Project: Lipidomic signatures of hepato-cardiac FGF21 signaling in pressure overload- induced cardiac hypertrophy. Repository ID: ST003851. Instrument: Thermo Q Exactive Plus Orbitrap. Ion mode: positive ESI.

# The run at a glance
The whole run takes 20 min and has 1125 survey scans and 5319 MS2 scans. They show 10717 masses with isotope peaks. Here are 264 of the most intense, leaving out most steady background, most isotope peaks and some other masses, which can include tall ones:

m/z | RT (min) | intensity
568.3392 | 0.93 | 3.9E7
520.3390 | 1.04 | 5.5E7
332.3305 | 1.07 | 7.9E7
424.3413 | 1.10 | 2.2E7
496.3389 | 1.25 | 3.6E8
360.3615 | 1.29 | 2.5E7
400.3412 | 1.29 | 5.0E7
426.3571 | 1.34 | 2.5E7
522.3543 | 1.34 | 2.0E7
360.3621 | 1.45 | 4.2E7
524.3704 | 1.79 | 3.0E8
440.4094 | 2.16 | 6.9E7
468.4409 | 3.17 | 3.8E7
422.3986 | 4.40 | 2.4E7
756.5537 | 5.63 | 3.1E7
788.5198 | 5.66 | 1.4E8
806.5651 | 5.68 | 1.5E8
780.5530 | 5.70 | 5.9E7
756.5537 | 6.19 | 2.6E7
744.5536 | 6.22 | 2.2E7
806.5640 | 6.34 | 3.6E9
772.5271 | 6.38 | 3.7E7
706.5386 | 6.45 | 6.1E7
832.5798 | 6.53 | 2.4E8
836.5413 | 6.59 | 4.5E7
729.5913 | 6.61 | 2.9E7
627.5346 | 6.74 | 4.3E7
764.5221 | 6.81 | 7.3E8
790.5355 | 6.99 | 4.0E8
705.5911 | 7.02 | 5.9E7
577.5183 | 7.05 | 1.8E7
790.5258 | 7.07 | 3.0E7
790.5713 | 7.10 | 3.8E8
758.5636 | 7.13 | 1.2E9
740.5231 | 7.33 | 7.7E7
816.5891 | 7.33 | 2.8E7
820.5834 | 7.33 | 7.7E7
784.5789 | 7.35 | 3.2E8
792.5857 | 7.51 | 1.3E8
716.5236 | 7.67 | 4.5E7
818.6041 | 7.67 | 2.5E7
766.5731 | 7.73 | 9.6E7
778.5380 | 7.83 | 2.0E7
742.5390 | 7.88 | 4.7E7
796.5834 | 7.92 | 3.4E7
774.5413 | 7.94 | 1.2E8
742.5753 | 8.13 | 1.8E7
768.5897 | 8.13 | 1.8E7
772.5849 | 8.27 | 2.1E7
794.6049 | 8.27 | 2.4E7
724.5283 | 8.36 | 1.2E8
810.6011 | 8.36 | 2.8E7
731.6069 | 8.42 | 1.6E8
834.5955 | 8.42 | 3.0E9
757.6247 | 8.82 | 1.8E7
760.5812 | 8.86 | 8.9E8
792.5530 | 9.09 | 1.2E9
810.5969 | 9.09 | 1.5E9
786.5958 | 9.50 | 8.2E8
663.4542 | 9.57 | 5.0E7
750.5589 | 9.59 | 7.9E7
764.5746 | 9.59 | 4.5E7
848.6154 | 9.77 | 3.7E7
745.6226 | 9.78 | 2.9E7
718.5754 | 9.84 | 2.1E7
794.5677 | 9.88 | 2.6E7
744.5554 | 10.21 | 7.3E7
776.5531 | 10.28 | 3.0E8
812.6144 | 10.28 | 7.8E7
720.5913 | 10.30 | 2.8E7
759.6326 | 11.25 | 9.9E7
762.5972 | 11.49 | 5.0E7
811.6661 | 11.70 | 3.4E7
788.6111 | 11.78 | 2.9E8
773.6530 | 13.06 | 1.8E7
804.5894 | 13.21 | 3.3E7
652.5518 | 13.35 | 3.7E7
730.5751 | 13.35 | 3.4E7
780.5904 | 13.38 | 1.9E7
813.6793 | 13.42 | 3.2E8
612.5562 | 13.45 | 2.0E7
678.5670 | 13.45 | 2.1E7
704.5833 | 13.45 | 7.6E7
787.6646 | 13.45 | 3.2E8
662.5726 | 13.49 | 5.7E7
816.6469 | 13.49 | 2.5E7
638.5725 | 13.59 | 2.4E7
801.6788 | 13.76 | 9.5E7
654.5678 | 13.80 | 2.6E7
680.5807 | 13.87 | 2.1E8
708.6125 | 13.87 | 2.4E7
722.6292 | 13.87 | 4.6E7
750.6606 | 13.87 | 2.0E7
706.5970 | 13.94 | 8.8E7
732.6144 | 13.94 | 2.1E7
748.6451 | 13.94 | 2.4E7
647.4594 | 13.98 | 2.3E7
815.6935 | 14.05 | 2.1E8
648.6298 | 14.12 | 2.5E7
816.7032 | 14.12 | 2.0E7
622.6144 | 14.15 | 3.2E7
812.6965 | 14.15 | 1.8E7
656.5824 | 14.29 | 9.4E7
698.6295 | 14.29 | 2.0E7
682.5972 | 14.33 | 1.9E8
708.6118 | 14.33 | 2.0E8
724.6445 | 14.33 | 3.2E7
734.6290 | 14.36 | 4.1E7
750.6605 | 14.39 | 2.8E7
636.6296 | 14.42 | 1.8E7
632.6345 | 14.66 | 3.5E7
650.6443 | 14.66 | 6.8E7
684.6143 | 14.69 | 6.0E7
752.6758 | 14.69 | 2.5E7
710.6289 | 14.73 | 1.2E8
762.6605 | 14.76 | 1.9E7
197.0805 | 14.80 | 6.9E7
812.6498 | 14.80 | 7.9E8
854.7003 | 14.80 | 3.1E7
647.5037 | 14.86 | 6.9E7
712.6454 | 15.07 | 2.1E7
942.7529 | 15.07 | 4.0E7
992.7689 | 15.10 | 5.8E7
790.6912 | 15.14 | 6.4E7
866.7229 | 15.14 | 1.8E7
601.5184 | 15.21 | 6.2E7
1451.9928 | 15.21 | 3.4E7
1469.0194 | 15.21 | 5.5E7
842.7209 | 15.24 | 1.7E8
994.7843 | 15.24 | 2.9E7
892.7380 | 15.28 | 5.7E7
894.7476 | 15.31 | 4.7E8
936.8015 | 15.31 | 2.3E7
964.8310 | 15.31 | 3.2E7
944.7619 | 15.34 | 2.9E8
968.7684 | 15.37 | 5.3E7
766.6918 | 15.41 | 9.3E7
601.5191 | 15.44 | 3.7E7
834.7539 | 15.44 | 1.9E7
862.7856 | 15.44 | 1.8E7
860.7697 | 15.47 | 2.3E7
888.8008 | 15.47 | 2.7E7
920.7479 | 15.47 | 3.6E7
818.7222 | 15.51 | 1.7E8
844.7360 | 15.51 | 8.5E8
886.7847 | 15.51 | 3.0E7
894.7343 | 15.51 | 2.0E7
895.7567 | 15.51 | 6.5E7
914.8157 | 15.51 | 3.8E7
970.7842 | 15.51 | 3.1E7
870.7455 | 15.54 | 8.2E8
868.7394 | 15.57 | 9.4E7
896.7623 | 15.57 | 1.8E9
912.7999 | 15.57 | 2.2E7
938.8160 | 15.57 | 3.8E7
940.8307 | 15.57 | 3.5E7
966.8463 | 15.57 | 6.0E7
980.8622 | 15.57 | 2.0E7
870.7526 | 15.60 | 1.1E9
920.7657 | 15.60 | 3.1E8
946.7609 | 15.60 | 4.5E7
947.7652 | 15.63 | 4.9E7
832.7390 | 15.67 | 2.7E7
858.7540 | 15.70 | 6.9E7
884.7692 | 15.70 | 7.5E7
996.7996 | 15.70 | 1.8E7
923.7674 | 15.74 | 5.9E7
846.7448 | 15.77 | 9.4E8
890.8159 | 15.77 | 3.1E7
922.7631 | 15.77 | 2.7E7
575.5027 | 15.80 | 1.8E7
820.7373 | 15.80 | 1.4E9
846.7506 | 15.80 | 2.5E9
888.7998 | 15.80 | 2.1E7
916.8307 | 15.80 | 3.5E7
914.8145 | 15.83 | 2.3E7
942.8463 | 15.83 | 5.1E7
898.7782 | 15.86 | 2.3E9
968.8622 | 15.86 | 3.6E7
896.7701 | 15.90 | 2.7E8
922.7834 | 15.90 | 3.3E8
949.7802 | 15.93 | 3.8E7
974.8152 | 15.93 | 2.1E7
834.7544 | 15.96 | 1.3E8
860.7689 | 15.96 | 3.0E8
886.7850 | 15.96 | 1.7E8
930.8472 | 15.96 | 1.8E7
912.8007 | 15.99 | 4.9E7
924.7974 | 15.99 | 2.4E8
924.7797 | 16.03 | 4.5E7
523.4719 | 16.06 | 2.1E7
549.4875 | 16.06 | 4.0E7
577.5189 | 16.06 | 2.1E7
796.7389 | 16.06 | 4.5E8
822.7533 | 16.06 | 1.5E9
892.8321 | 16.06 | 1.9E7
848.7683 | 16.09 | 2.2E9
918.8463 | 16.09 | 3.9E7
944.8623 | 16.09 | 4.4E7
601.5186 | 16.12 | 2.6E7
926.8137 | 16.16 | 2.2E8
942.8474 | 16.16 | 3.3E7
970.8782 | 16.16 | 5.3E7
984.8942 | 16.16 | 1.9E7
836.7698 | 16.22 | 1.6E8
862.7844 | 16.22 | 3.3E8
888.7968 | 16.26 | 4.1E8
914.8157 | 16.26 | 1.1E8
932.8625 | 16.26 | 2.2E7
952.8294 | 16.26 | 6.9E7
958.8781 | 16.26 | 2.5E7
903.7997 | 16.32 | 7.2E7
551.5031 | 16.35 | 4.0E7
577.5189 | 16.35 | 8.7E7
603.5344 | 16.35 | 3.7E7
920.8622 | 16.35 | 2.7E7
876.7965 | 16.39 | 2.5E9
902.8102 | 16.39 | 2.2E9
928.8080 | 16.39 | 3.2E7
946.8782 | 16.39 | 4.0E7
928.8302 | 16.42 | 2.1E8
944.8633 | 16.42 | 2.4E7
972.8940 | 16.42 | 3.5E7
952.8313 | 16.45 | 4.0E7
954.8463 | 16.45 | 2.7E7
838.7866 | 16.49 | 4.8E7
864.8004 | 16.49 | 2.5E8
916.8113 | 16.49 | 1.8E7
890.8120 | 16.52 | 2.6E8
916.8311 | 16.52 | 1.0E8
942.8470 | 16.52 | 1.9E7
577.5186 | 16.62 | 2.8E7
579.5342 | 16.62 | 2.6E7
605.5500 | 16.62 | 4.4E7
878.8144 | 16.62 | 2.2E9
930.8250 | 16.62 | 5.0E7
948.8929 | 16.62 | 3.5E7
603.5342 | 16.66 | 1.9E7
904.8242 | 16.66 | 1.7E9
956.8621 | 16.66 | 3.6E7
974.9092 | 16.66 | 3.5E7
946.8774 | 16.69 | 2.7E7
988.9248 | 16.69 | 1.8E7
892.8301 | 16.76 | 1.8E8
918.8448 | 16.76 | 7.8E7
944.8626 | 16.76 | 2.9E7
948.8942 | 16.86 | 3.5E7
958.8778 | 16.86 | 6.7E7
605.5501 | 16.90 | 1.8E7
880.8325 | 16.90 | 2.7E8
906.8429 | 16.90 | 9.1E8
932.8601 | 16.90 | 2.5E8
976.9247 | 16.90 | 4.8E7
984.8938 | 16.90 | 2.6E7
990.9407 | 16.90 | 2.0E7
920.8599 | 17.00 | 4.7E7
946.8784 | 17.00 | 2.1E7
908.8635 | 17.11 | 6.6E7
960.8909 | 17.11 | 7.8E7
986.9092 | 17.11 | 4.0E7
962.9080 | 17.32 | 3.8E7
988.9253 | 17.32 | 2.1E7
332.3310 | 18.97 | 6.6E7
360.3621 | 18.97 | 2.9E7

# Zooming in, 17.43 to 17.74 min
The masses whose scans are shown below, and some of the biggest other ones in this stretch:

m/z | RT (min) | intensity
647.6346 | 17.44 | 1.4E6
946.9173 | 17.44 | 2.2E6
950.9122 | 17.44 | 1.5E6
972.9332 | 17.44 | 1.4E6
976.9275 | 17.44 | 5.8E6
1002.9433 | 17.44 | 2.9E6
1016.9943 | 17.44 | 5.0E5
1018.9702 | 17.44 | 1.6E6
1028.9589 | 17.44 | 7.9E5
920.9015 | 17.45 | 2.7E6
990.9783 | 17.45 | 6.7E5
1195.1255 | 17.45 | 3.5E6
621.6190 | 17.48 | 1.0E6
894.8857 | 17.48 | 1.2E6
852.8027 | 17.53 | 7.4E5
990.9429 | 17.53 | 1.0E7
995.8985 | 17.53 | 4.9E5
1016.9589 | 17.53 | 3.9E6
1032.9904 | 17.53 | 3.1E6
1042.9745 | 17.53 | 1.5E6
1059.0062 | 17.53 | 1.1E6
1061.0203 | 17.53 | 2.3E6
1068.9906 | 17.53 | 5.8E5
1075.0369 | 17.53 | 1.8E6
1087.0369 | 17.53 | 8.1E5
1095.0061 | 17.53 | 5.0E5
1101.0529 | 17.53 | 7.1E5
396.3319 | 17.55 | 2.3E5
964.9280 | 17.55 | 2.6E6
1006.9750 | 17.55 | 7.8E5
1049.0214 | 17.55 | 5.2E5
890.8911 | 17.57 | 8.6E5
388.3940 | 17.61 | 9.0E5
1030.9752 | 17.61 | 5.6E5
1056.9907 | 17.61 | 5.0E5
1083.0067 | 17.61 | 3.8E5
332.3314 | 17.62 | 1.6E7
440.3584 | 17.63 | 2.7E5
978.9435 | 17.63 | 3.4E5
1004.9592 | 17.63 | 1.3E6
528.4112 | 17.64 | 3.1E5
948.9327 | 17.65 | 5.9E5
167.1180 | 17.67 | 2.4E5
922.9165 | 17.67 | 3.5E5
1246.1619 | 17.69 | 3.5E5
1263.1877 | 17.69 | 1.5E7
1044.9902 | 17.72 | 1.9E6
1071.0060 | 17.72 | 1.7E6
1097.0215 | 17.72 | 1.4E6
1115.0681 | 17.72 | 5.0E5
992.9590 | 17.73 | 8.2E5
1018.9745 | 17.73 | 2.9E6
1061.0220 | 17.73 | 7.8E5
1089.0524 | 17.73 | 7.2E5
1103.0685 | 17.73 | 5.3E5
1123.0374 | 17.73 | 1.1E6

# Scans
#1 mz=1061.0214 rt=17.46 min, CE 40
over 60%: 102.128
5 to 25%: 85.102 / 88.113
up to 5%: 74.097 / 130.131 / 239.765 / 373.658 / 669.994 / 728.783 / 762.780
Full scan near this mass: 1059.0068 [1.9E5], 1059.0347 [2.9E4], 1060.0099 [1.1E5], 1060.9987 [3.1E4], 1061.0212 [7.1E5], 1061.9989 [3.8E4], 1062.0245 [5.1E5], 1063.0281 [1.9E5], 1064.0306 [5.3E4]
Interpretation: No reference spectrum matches. No confident formula. Small ions: 102.128 C6H16N+, 88.113 C5H14N+, 85.102 C6H13+.

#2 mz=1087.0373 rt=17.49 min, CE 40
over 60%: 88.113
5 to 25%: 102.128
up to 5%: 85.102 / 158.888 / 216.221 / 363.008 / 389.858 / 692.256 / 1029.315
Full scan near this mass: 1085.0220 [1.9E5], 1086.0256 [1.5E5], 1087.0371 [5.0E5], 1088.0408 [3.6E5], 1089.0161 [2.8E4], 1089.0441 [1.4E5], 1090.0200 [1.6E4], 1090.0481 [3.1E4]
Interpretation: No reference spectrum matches. No confident formula. Small ions: 102.128 C6H16N+, 88.113 C5H14N+.

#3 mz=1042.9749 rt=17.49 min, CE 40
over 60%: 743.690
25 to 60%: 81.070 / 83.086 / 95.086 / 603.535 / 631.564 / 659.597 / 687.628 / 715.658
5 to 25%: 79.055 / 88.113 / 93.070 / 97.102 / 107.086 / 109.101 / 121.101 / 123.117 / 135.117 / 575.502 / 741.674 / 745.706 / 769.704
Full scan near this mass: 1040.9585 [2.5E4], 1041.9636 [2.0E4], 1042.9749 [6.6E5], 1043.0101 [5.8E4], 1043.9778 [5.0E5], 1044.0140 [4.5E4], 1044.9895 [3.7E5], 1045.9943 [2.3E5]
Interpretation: Composition C67H128NO6+; not identified further. Class: Glycerolipids.
Annotated peaks:
  79.055: C6H7+
  81.070: C6H9+
  83.086: C6H11+
  93.070: C7H9+
  95.086: C7H11+
  97.102: C7H13+
  107.086: C8H11+
  109.101: C8H13+
  121.101: C9H13+
  123.117: C9H15+
  135.117: C10H15+
  575.502: C37H67O4+
  603.535: C39H71O4+
  631.564: C41H75O4+
  659.597: C43H79O4+
  687.628: C45H83O4+
  715.658: C47H87O4+
  741.674: C49H89O4+
  743.690: C49H91O4+
  745.706: C49H93O4+

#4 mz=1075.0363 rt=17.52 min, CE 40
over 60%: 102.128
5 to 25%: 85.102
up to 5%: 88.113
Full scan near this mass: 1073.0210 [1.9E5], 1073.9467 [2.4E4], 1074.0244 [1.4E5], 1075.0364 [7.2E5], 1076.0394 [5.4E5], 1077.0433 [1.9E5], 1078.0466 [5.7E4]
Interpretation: Best ion formula, uncertain: C69H136NO6+.
Annotated peaks:
  85.102: C6H13+

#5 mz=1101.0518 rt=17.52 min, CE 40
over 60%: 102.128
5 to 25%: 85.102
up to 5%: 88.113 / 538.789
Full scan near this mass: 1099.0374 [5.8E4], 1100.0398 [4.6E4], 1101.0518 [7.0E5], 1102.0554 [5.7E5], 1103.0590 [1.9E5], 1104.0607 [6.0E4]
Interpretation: Best ion formula, uncertain: C71H138NO6+. Class: Glycerolipids.
Annotated peaks:
  85.102: C6H13+

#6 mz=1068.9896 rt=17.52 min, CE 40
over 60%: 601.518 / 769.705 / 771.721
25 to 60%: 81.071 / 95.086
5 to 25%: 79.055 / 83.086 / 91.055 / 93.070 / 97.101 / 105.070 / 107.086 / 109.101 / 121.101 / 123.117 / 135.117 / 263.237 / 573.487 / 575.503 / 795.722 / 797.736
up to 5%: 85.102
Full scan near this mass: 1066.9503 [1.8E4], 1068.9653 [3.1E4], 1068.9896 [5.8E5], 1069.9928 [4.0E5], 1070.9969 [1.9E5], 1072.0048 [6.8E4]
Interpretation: Best ion formula, uncertain: C69H130NO6+.
Annotated peaks:
  79.055: C6H7+
  81.071: C6H9+
  83.086: C6H11+
  91.055: C7H7+
  93.070: C7H9+
  95.086: C7H11+
  97.101: C7H13+
  105.070: C8H9+
  107.086: C8H11+
  109.101: C8H13+
  121.101: C9H13+
  123.117: C9H15+
  135.117: C10H15+
  263.237: C18H31O+
  601.518: C39H69O4+
  769.705: C51H93O4+
  771.721: C51H95O4+
  795.722: C53H95O4+

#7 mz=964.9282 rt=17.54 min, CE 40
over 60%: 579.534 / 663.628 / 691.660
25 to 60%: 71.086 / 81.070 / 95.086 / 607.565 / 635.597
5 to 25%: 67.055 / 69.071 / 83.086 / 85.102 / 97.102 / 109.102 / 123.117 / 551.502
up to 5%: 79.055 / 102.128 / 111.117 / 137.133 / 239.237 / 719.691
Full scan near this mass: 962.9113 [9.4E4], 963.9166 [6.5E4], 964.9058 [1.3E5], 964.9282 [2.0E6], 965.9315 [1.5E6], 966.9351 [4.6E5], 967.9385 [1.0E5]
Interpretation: Level 3: TG 58:0 | C61H118O6 | [M+NH4]+.
Annotated peaks:
  67.055: C5H7+
  69.071: C5H9+
  71.086: C5H11+
  81.070: C6H9+
  83.086: C6H11+
  85.102: C6H13+
  95.086: C7H11+
  97.102: C7H13+
  109.102: C8H13+
  123.117: C9H15+
  551.502: C35H67O4+
  579.534: C37H71O4+
  607.565: C39H75O4+
  635.597: C41H79O4+
  663.628: C43H83O4+
  691.660: C45H87O4+

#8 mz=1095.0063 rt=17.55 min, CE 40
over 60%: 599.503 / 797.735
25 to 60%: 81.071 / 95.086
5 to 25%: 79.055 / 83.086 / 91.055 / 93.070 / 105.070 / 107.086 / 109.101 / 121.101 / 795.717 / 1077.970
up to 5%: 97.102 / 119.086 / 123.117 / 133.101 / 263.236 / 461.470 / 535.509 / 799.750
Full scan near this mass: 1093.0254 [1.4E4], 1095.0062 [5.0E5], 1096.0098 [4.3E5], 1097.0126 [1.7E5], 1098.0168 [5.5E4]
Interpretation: Composition C71H132NO6+; not identified further.

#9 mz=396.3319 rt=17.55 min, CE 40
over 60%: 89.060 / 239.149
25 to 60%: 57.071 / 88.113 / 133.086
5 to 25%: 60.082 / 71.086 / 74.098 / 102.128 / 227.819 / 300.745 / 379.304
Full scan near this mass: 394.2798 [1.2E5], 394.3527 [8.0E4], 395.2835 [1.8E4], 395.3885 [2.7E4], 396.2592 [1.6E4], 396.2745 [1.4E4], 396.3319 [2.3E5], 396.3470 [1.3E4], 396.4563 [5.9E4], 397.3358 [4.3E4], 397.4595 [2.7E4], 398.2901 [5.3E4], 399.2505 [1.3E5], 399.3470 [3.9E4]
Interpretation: Composition C20H46NO6+; not identified further. Class: Organooxygen compounds.
Annotated peaks:
  57.071: C4H9+
  71.086: C5H11+
  89.060: C4H9O2+
  133.086: C6H13O3+
  239.149: C10H23O6+
  379.304: C20H43O6+

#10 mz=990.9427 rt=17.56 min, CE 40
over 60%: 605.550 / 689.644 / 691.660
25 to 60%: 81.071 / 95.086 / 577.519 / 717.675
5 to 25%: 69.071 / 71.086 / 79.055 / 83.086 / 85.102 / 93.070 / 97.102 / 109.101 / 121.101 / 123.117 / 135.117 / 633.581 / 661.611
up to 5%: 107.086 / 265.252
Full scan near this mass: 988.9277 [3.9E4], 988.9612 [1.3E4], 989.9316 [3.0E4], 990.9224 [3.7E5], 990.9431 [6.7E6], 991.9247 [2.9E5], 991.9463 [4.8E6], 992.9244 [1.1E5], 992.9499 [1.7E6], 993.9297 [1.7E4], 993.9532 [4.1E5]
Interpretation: Level 3: TG 60:1 | C63H120O6 | [M+NH4]+.
Annotated peaks:
  69.071: C5H9+
  71.086: C5H11+
  79.055: C6H7+
  81.071: C6H9+
  83.086: C6H11+
  85.102: C6H13+
  93.070: C7H9+
  95.086: C7H11+
  97.102: C7H13+
  107.086: C8H11+
  109.101: C8H13+
  121.101: C9H13+
  123.117: C9H15+
  135.117: C10H15+
  577.519: C37H69O4+
  605.550: C39H73O4+
  633.581: C41H77O4+
  689.644: C45H85O4+
  691.660: C45H87O4+
  717.675: C47H89O4+

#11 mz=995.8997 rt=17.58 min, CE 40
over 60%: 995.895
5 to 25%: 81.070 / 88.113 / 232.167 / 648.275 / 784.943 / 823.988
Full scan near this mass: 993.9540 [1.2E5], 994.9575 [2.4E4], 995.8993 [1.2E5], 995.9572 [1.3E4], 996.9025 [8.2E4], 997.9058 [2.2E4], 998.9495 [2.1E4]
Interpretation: Elutes with scan 10, and the two masses fit one molecule, C63H120O6, as [M+NH4]+ there and [M+Na]+ here. The ion is then C63H120NaO6+.

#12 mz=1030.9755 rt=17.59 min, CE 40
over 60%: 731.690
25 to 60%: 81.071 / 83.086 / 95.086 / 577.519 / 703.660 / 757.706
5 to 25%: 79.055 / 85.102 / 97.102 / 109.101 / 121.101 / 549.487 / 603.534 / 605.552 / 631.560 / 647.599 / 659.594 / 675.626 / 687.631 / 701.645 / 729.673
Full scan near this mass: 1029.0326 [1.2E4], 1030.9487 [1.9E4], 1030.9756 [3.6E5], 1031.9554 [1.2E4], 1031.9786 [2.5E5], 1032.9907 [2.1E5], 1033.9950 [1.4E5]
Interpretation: Likely formula C66H124O6 ([M+NH4]+, ion C66H128NO6+). Class: Glycerolipids.
Annotated peaks:
  79.055: C6H7+
  81.071: C6H9+
  83.086: C6H11+
  85.102: C6H13+
  95.086: C7H11+
  97.102: C7H13+
  109.101: C8H13+
  121.101: C9H13+
  577.519: C37H69O4+
  603.534: C39H71O4+
  605.552: C39H73O4+
  647.599: C42H79O4+
  687.631: C45H83O4+
  701.645: C46H85O4+
  703.660: C46H87O4+
  731.690: C48H91O4+
  757.706: C50H93O4+

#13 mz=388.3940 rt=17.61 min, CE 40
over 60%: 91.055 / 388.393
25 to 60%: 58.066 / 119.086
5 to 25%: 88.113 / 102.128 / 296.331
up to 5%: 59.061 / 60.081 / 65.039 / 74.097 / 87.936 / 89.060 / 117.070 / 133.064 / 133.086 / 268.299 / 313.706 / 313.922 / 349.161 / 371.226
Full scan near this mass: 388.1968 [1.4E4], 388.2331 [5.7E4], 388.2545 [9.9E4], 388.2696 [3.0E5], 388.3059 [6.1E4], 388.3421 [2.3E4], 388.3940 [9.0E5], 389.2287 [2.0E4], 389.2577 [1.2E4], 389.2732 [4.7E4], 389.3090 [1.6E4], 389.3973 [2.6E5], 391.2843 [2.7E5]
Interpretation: Likely N-Benzyldimethylstearyl ammonium, CCCCCCCCCCCCCCCCCC[N+](C)(C)Cc1ccccc1 or a close isomer (C27H50N, [M]+). Class: Benzene and substituted derivatives.
Annotated peaks:
  58.066: C3H8N+
  60.081: C3H10N+
  88.113: C5H14N+
  91.055: C7H7+
  102.128: C6H16N+
  119.086: C9H11+
  296.331: C20H42N+
  388.393: precursor

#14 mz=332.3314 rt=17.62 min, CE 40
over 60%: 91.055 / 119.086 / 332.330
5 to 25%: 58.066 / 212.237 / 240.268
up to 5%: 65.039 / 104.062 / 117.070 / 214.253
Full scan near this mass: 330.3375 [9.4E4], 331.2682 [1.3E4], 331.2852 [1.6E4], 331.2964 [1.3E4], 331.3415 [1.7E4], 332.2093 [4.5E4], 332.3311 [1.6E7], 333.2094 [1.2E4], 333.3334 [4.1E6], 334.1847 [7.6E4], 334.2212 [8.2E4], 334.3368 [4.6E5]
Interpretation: Best ion formula, uncertain: C23H42N+.
Annotated peaks:
  58.066: C3H8N+
  91.055: C7H7+
  117.070: C9H9+
  119.086: C9H11+
  212.237: C14H30N+
  240.268: C16H34N+
  332.330: precursor

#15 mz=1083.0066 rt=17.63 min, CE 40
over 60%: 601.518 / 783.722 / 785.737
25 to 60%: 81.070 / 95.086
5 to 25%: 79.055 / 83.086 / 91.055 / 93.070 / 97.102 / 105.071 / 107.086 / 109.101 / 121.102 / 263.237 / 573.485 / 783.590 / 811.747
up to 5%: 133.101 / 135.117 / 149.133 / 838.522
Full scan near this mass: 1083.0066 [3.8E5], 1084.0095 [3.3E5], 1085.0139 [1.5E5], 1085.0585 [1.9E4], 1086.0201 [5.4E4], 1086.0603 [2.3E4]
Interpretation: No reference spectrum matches. No confident formula. Small ions: 121.102 C9H13+, 109.101 C8H13+, 107.086 C8H11+, 105.071 C8H9+, 97.102 C7H13+, 95.086 C7H11+, 93.070 C7H9+, 91.055 C7H7+, 83.086 C6H11+, 81.070 C6H9+, 79.055 C6H7+.

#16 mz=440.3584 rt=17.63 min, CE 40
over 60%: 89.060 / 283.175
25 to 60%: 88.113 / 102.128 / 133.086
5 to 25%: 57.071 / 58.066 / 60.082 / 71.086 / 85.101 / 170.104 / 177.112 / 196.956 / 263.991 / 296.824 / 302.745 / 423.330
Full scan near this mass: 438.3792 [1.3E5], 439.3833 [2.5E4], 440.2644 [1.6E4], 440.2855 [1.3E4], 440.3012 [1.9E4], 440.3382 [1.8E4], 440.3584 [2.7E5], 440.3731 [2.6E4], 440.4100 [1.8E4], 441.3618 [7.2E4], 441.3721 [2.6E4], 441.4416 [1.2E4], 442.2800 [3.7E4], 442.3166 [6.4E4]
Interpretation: Best ion formula, uncertain: C22H50NO7+. Class: Organooxygen compounds.
Annotated peaks:
  57.071: C4H9+
  71.086: C5H11+
  85.101: C6H13+
  89.060: C4H9O2+
  133.086: C6H13O3+
  177.112: C8H17O4+
  283.175: C12H27O7+

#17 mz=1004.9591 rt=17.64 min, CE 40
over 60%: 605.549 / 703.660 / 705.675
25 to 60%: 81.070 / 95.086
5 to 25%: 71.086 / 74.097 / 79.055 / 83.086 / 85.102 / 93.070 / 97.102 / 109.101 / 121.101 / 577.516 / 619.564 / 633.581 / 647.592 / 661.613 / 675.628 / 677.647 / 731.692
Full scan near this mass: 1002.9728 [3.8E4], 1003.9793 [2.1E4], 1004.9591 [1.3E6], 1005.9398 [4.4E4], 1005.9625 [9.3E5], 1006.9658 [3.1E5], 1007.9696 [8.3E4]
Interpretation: [M+NH4]+ of TG 61:1, C64H122O6 (rule-based lipid annotation). Only the total of carbons and double bonds is known.
Annotated peaks:
  71.086: C5H11+
  74.097: C4H12N+
  79.055: C6H7+
  81.070: C6H9+
  83.086: C6H11+
  85.102: C6H13+
  93.070: C7H9+
  95.086: C7H11+
  97.102: C7H13+
  109.101: C8H13+
  121.101: C9H13+
  605.549: C39H73O4+
  619.564: C40H75O4+
  633.581: C41H77O4+
  661.613: C43H81O4+
  675.628: C44H83O4+
  677.647: C44H85O4+
  703.660: C46H87O4+
  705.675: C46H89O4+
  731.692: C48H91O4+

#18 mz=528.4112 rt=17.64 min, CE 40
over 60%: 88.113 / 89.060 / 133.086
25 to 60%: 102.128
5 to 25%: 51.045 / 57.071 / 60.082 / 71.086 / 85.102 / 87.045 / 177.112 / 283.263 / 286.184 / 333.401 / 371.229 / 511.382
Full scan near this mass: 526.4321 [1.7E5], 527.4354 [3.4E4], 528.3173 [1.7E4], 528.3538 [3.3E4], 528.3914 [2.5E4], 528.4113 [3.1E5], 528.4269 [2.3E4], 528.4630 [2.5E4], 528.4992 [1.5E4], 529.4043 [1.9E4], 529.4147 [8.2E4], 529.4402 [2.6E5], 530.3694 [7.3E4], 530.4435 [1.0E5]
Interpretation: Composition C26H58NO9+; not identified further. Class: Organooxygen compounds.
Annotated peaks:
  57.071: C4H9+
  71.086: C5H11+
  85.102: C6H13+
  87.045: C4H7O2+
  89.060: C4H9O2+
  133.086: C6H13O3+
  177.112: C8H17O4+
  283.263: C18H35O2+
  371.229: C16H35O9+

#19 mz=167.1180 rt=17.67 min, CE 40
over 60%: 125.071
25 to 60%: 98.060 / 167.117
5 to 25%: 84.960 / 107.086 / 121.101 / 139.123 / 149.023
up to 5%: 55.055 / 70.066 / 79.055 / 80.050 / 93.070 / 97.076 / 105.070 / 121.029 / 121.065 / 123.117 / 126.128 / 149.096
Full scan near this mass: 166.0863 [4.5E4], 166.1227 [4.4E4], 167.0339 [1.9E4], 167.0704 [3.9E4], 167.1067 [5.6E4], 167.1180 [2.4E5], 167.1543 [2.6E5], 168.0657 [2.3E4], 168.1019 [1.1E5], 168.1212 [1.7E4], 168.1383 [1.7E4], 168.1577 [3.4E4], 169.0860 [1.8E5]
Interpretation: Composition C9H15N2O+; not identified further.
Annotated peaks:
  55.055: C4H7+
  97.076: C5H9N2+
  98.060: C5H8NO+
  107.086: C8H11+
  125.071: C6H9N2O+
  139.123: C8H15N2+
  167.117: precursor

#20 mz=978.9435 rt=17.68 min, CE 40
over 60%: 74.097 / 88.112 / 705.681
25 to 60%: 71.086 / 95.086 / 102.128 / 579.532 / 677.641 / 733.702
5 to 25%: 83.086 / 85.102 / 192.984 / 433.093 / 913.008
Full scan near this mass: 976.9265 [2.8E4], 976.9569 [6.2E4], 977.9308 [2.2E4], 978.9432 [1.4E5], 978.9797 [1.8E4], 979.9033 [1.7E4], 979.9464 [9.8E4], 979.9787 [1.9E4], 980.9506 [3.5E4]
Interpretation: Composition C62H124NO6+; not identified further. Class: Glycerolipids.
Annotated peaks:
  71.086: C5H11+
  83.086: C6H11+
  85.102: C6H13+
  95.086: C7H11+
  705.681: C46H89O4+

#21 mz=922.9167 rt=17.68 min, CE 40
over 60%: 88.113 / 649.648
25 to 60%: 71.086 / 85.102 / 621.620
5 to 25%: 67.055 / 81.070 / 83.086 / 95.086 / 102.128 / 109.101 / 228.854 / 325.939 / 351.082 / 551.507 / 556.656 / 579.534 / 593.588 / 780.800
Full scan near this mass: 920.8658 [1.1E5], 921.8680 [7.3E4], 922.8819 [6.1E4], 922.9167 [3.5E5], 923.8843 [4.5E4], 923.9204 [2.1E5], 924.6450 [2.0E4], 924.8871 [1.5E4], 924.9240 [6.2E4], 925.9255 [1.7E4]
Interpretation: Best ion formula, uncertain: C59H120NO5+.
Annotated peaks:
  67.055: C5H7+
  71.086: C5H11+
  81.070: C6H9+
  83.086: C6H11+
  85.102: C6H13+
  95.086: C7H11+
  109.101: C8H13+
  593.588: C39H77O3+
  621.620: C41H81O3+
  649.648: C43H85O3+

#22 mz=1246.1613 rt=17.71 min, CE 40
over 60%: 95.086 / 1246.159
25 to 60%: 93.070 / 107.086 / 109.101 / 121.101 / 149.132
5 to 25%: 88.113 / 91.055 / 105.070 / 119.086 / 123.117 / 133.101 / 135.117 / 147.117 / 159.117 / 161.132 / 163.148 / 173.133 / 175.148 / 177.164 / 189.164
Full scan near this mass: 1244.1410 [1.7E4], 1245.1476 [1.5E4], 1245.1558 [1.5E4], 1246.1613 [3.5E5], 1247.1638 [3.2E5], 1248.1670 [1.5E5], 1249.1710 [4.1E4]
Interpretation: Likely formula C90H148O ([M+H]+, ion C90H149O+).
Annotated peaks:
  91.055: C7H7+
  93.070: C7H9+
  95.086: C7H11+
  105.070: C8H9+
  107.086: C8H11+
  109.101: C8H13+
  119.086: C9H11+
  121.101: C9H13+
  123.117: C9H15+
  133.101: C10H13+
  135.117: C10H15+
  147.117: C11H15+
  149.132: C11H17+
  159.117: C12H15+
  161.132: C12H17+
  163.148: C12H19+
  173.133: C13H17+
  175.148: C13H19+
  177.164: C13H21+
  189.164: C14H21+
  1246.159: precursor
Possible structures for C90H148O [M+H]+ (probability):
  Dolichol-18, CC(C)=CCCC(C)=CCCC(C)=CCCC(C)=CCCC(C)=CCCC(C)=CCCC(C)=CCCC(C)=CCCC(C)=CCCC(C)=CCCC(C)=CCCC(C)=CCCC(C)=CCCC(C)=CCCC(C)=CCCC(C)=CCCC(C)=CCCC(C)CCO, p=0.47
  none of these, p=0.53

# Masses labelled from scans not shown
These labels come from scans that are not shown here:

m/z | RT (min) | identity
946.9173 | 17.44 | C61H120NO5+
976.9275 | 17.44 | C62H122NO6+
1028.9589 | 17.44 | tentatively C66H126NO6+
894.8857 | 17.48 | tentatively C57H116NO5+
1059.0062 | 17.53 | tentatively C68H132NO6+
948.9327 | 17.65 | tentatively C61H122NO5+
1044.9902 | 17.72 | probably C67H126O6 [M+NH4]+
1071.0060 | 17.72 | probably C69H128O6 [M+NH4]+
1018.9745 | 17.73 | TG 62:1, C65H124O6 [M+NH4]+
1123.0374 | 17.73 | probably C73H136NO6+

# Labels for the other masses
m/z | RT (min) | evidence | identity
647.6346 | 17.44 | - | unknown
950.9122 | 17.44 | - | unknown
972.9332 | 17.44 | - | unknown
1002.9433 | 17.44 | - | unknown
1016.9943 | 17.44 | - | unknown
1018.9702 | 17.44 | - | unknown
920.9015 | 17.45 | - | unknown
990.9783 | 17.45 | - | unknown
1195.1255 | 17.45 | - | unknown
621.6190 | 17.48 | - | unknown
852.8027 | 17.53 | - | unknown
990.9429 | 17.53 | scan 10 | TG 60:1, C63H120O6 [M+NH4]+
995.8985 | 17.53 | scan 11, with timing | probably [M+Na]+ of the molecule that gives 990.9429 (TG 60:1)
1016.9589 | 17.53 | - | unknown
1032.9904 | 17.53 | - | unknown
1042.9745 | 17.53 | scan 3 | C67H128NO6+
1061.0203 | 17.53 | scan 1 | unknown
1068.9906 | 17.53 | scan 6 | tentatively C69H130NO6+
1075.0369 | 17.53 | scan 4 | tentatively C69H136NO6+
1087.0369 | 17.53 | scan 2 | unknown
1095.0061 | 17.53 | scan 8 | probably C71H132NO6+
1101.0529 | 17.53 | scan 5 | tentatively C71H138NO6+
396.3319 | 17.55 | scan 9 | C20H46NO6+
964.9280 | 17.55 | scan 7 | TG 58:0, C61H118O6 [M+NH4]+
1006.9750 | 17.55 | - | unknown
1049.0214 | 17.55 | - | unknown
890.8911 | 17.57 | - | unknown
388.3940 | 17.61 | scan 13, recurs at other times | likely N-Benzyldimethylstearyl ammonium or an isomer, C27H50N [M]+, usually a lab contaminant (perhaps background, or a peak's tail)
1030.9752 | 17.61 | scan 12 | probably C66H124O6 [M+NH4]+
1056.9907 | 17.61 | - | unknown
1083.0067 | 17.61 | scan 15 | unknown
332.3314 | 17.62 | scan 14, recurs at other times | tentatively C23H42N+ (perhaps background, or a peak's tail)
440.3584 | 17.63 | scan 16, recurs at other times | tentatively C22H50NO7+ (perhaps background, or a peak's tail)
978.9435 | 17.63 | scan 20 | C62H124NO6+
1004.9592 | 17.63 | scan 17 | TG 61:1, C64H122O6 [M+NH4]+
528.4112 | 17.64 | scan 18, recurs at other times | C26H58NO9+ (perhaps background, or a peak's tail)
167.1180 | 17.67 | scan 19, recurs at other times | C9H15N2O+ (perhaps background, or a peak's tail)
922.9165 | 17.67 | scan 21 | tentatively C59H120NO5+
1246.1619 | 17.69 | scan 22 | probably C90H148O [M+H]+
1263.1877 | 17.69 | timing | probably [M+NH4]+ of the molecule that gives 1246.1619 (C90H148O)
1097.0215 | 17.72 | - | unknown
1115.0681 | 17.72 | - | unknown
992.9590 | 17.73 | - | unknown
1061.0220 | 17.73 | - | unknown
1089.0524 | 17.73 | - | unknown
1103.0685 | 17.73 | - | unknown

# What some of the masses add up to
- At 17.53 min, 2 masses probably come from one molecule, TG 60:1 (C63H120O6): 990.9429 [M+NH4]+ and 995.8985 [M+Na]+.
- At 17.69 min, 2 masses probably come from one molecule, C90H148O: 1246.1619 [M+H]+ and 1263.1877 [M+NH4]+.